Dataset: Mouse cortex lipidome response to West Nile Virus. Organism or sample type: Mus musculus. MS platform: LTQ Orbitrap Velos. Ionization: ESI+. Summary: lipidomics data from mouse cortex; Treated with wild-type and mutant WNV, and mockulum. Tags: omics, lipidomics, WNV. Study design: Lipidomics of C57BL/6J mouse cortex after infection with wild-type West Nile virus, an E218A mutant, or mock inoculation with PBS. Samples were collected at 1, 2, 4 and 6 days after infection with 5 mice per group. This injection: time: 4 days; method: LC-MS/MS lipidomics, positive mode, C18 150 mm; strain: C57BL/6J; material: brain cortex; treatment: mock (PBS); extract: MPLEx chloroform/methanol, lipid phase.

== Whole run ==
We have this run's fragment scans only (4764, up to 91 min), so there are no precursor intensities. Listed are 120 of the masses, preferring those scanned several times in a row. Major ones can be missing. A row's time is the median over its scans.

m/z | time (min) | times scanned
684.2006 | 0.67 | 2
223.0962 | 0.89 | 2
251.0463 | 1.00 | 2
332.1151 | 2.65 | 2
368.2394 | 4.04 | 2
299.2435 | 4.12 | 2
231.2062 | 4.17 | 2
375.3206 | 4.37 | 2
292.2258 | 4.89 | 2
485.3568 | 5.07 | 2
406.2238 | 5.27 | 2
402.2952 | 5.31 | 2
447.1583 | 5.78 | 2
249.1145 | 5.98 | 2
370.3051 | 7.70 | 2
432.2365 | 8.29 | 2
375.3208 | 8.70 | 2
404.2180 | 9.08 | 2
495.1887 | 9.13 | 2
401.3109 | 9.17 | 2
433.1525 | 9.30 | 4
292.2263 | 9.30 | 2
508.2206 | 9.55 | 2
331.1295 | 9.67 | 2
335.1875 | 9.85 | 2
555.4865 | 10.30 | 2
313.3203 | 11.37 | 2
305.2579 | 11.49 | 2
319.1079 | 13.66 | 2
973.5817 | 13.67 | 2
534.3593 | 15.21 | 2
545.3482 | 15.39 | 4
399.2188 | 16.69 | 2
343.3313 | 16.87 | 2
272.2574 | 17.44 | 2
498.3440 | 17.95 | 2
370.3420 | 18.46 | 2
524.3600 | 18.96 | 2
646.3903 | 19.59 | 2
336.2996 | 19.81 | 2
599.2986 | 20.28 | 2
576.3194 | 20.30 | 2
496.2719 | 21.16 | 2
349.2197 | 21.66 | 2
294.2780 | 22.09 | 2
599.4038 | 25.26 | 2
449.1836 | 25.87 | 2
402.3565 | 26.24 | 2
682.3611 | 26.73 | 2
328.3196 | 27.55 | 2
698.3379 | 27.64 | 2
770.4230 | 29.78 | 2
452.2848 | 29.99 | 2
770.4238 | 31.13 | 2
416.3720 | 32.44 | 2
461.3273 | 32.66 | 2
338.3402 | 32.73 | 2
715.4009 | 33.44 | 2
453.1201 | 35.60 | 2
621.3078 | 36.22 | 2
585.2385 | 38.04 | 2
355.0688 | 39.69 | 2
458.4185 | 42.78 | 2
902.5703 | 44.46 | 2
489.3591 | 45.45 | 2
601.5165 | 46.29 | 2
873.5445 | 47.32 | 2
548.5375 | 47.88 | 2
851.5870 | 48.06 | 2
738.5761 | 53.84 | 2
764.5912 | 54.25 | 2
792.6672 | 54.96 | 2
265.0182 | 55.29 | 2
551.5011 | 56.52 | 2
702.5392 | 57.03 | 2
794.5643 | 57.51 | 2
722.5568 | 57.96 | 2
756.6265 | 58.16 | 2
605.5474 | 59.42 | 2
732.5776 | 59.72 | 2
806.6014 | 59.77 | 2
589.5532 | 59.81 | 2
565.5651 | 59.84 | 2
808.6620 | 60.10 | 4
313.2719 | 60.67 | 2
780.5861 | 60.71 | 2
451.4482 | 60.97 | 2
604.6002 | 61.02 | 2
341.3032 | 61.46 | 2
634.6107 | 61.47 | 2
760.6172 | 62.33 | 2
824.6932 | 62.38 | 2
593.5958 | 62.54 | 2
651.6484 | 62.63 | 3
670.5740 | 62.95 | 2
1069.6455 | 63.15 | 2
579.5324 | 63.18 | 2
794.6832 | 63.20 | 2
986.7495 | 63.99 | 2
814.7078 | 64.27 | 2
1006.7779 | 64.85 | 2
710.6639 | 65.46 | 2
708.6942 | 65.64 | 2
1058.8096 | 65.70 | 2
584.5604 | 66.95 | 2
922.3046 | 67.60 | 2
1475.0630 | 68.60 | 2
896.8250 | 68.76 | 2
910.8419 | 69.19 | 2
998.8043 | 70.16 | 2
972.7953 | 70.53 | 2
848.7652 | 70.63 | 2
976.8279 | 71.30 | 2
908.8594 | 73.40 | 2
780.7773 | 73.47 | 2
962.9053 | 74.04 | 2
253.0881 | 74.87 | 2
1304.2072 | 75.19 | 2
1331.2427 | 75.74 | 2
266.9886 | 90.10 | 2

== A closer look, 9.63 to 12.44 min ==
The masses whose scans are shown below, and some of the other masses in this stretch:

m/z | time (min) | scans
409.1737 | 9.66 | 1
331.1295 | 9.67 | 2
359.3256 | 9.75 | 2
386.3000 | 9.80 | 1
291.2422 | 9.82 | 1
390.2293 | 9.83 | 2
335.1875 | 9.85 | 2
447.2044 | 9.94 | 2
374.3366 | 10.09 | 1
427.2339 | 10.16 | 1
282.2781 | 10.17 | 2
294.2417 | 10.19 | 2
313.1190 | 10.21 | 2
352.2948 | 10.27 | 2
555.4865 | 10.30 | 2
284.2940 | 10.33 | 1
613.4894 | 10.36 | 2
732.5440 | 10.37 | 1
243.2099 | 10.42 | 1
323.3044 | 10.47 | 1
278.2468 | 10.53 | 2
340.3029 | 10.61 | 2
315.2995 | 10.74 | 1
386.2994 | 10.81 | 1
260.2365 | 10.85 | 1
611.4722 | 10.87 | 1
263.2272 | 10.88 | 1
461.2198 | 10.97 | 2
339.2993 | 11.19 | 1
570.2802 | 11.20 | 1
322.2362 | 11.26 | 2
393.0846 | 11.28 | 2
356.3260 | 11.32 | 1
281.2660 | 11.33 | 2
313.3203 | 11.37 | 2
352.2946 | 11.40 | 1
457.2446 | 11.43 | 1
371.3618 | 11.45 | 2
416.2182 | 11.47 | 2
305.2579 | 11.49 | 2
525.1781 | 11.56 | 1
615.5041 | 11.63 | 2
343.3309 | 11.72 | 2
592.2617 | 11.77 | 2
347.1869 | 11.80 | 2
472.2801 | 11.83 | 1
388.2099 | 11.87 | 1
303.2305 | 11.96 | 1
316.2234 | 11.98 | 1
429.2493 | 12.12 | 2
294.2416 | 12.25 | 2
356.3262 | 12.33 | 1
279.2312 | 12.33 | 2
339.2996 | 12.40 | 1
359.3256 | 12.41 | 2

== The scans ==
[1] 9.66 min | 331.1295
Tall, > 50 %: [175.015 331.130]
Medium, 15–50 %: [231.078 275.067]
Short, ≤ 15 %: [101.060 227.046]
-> Ion formula probably C15H24O6P+.
Candidates for C15H23O6P [M+H]+, with the chance of each:
  CCCCOP(=O)(OCC1(CO)COC1)Oc1ccccc1 (in silico): 0.15
  other: 0.85
Peaks:
  101.060 C5H9O2+
  175.015 C6H8O4P+
  227.046 C10H12O4P+
  231.078 C10H16O4P+
  275.067 C11H16O6P+ (loss of C4H8)
  331.130 C15H24O6P+ (precursor)

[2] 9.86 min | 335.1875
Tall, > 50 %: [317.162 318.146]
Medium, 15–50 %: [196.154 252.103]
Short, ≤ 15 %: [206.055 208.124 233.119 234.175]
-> Ion formula C19H28ClN2O+; adduct and structure open. A better scan would help confirm this.

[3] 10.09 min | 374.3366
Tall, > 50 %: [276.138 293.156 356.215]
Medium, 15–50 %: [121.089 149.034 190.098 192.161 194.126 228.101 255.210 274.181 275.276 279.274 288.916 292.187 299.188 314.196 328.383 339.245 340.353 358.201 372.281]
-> No annotation.

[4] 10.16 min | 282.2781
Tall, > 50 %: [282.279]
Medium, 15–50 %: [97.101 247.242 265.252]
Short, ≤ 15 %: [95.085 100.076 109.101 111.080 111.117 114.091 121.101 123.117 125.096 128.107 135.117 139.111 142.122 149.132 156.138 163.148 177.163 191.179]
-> A weak lead: FA 18:1 amide, C18H35NO, [M+H]+.
Peaks:
  95.085 C7H11+
  97.101 C7H13+
  100.076 C5H10NO+
  109.101 C8H13+
  111.080 C7H11O+
  111.117 C8H15+
  114.091 C6H12NO+
  121.101 C9H13+
  123.117 C9H15+
  125.096 C8H13O+
  128.107 C7H14NO+
  135.117 C10H15+
  139.111 C9H15O+
  142.122 C8H16NO+
  149.132 C11H17+
  156.138 C9H18NO+
  247.242 C18H31+ (loss of H2O + NH3)
  265.252 C18H33O+ (loss of NH3)
  282.279 C18H36NO+ (precursor)

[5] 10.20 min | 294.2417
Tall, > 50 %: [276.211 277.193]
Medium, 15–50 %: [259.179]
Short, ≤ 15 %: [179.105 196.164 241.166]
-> Ion formula C18H32NO2+; adduct and structure open. A better scan would help confirm this. Much of the strong signal is not assigned to this ion.

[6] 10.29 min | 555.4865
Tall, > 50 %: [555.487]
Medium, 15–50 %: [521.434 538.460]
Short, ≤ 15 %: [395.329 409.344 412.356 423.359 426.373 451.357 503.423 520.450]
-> Ion formula probably C36H63N2O2+. A better scan would help confirm this.

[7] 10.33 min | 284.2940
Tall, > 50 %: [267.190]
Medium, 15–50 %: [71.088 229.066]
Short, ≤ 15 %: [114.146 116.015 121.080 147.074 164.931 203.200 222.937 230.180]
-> Ion formula probably C18H38NO+. Much of the strong signal is not assigned to this ion.

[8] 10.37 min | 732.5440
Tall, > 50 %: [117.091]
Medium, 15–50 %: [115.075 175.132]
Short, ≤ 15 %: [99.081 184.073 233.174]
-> [M+NH4]+ of C36H74O13, probably PPG (12), CC(O)COC(C)COC(C)COC(C)COC(C)COC(C)COC(C)COC(C)COC(C)COC(C)COC(C)COC(C)CO. Likely class: Organooxygen compounds.
Candidates for C36H74O13 [M+NH4]+, with the chance of each:
  PPG (12), CC(O)COC(C)COC(C)COC(C)COC(C)COC(C)COC(C)COC(C)COC(C)COC(C)COC(C)COC(C)CO: 0.87
  other: 0.13
Peaks:
  99.081 C6H11O+
  115.075 C6H11O2+
  117.091 C6H13O2+
  175.132 C9H19O3+
  233.174 C12H25O4+

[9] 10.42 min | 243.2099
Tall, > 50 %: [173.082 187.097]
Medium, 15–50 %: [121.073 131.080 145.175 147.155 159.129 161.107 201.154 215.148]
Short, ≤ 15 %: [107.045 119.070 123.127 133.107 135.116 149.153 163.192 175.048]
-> By mass alone: 135.116 C10H15+.

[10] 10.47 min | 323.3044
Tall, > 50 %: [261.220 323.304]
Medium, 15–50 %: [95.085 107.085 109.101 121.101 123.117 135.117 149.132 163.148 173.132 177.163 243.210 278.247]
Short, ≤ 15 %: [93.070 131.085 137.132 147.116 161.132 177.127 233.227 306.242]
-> Ion formula probably C20H39N2O+. This ion alone may not settle the call.
Peaks:
  93.070 C7H9+
  95.085 C7H11+
  107.085 C8H11+
  109.101 C8H13+
  121.101 C9H13+
  123.117 C9H15+
  131.085 C10H11+
  135.117 C10H15+
  137.132 C10H17+
  147.116 C11H15+
  149.132 C11H17+
  161.132 C12H17+
  163.148 C12H19+
  173.132 C13H17+
  177.127 C12H17O+
  177.163 C13H21+
  233.227 C17H29+ (loss of C3H10N2O)
  278.247 C18H32NO+ (loss of C2H7N)
  323.304 C20H39N2O+ (precursor)

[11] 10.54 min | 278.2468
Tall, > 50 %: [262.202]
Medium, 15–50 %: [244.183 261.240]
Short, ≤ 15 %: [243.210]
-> Ion formula C18H32NO+; adduct and structure open. A better scan would help confirm this. Much of the strong signal is not assigned to this ion.

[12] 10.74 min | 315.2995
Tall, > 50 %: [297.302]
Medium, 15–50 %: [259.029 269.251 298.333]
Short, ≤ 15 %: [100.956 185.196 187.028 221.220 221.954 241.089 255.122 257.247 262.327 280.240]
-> Ion formula probably C18H39N2O2+. This ion alone may not settle the call. Much of the strong signal is not assigned to this ion.

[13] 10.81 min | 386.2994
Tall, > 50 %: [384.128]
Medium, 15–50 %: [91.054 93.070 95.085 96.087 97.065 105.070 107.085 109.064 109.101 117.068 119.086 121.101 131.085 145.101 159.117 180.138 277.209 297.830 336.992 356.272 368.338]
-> By mass alone: 159.117 C12H15+, 145.101 C11H13+, 131.085 C10H11+, 121.101 C9H13+, 119.086 C9H11+, 109.101 C8H13+, 107.085 C8H11+, 105.070 C8H9+, 97.065 C6H9O+, 95.085 C7H11+, 93.070 C7H9+, 91.054 C7H7+. Possible markers: 91.054 (benzyl or tropylium).

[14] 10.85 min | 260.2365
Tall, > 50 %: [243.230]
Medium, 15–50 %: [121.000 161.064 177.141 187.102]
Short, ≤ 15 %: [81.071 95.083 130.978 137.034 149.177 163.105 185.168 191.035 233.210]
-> Ion formula C18H30N+; adduct and structure open. A better scan would help confirm this. Much of the strong signal is not assigned to this ion.

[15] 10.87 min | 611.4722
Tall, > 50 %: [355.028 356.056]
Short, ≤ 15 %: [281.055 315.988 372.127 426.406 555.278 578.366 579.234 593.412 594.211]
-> Reads as siloxane background ion. A better scan would help confirm this.

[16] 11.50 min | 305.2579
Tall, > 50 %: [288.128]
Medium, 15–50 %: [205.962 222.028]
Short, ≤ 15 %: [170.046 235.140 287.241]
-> Ion formula C19H33N2O+; adduct and structure open. A better scan would help confirm this.

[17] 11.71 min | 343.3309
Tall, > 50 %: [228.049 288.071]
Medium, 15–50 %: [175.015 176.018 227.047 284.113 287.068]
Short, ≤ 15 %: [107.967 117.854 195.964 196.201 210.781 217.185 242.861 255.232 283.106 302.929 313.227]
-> Ion formula probably C20H43N2O2+. A better scan would help confirm this. Much of the strong signal is not assigned to this ion.

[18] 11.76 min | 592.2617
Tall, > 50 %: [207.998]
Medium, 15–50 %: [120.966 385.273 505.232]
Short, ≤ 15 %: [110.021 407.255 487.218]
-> Probably LPS 22:6, C28H44NO9P, as [M+Na]+.
Peaks:
  110.021 C3H5NNaO2+
  207.998 C3H8NNaO6P+
  385.273 C25H37O3+

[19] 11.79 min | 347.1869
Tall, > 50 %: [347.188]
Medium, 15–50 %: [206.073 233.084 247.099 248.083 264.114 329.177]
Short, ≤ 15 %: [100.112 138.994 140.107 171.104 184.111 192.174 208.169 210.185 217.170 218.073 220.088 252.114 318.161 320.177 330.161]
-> Ion C20H28ClN2O+, likely [M+H]+ of C20H27ClN2O; structure open.
Peaks:
  100.112 C6H14N+
  138.994 C7H4ClO+
  140.107 C8H14NO+
  184.111 C13H14N+
  192.174 C13H22N+
  206.073 C12H13ClN+
  208.169 C13H22NO+
  210.185 C13H24NO+
  217.170 C14H21N2+
  218.073 C13H13ClN+
  220.088 C13H15ClN+
  233.084 C13H14ClN2+
  247.099 C14H16ClN2+
  248.083 C14H15ClNO+ (loss of C6H13N)
  252.114 C14H19ClNO+ (loss of C6H9N)
  264.114 C15H19ClNO+ (loss of C5H9N)
  318.161 C19H25ClNO+ (loss of CH3N)
  320.177 C19H27ClNO+ (loss of HCN)
  329.177 C20H26ClN2+ (loss of H2O)
  330.161 C20H25ClNO+ (loss of NH3)
  347.188 C20H28ClN2O+ (precursor)

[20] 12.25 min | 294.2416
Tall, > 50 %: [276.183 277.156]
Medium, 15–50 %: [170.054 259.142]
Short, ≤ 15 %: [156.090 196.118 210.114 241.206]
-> Ion formula C18H32NO2+; adduct and structure open. A better scan would help confirm this. Much of the strong signal is not assigned to this ion.

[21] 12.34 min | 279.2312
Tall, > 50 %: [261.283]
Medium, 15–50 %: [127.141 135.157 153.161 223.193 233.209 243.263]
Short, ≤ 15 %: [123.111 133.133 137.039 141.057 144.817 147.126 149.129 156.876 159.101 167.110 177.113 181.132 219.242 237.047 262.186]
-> Ion formula C18H31O2+; adduct and structure open. A better scan would help confirm this. Much of the strong signal is not assigned to this ion.

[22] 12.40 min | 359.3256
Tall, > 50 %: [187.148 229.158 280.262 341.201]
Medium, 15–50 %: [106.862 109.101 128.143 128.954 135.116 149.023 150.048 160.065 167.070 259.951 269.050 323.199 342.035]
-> By mass alone: 135.116 C10H15+, 128.143 C8H18N+, 109.101 C8H13+.

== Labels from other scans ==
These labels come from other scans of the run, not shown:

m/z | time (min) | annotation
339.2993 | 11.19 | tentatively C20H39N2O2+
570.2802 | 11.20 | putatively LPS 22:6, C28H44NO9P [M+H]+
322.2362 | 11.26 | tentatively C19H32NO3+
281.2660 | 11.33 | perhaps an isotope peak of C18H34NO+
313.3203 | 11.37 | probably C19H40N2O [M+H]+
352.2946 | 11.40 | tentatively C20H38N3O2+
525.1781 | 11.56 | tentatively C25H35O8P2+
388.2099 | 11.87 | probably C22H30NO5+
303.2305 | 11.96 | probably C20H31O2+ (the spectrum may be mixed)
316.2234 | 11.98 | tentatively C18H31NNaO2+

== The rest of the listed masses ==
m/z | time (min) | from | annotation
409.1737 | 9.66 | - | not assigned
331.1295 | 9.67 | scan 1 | tentatively C15H24O6P+
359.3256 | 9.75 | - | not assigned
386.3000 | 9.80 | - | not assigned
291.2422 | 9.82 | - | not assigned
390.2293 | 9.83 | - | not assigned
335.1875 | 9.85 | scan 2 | probably C19H28ClN2O+
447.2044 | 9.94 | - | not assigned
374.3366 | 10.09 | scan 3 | not assigned
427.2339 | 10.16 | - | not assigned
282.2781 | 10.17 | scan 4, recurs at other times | tentatively FA 18:1 amide, C18H35NO [M+H]+, usually a lab contaminant (perhaps background, or a peak's tail)
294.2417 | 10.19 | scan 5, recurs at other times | probably C18H32NO2+ (the spectrum may be mixed) (perhaps background, or a peak's tail)
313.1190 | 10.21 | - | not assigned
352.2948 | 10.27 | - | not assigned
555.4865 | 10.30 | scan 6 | tentatively C36H63N2O2+
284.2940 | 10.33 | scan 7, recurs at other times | tentatively C18H38NO+ (the spectrum may be mixed) (perhaps background, or a peak's tail)
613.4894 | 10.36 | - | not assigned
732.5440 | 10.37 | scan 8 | likely PPG (12), C36H74O13 [M+NH4]+, usually a lab contaminant
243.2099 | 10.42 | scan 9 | not assigned
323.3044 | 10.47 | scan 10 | tentatively C20H39N2O+
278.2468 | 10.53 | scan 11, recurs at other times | probably C18H32NO+ (the spectrum may be mixed) (perhaps background, or a peak's tail)
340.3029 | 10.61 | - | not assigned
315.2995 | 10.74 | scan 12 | tentatively C18H39N2O2+ (the spectrum may be mixed)
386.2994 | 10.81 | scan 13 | not assigned
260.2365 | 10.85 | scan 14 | probably C18H30N+ (the spectrum may be mixed)
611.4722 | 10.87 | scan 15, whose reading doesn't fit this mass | not assigned
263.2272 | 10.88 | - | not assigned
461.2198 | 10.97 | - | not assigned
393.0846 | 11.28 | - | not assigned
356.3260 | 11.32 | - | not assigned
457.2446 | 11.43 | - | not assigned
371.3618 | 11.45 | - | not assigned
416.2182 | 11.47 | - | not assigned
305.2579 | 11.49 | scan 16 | probably C19H33N2O+
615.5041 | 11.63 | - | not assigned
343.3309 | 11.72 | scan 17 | tentatively C20H43N2O2+ (the spectrum may be mixed)
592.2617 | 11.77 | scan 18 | likely LPS 22:6, C28H44NO9P [M+Na]+
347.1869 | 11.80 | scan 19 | probably C20H27ClN2O [M+H]+
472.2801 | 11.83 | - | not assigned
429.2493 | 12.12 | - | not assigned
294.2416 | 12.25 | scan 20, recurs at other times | probably C18H32NO2+ (the spectrum may be mixed) (perhaps background, or a peak's tail)
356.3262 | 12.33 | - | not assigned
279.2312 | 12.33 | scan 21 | probably C18H31O2+ (the spectrum may be mixed)
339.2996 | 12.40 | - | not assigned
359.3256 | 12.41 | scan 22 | not assigned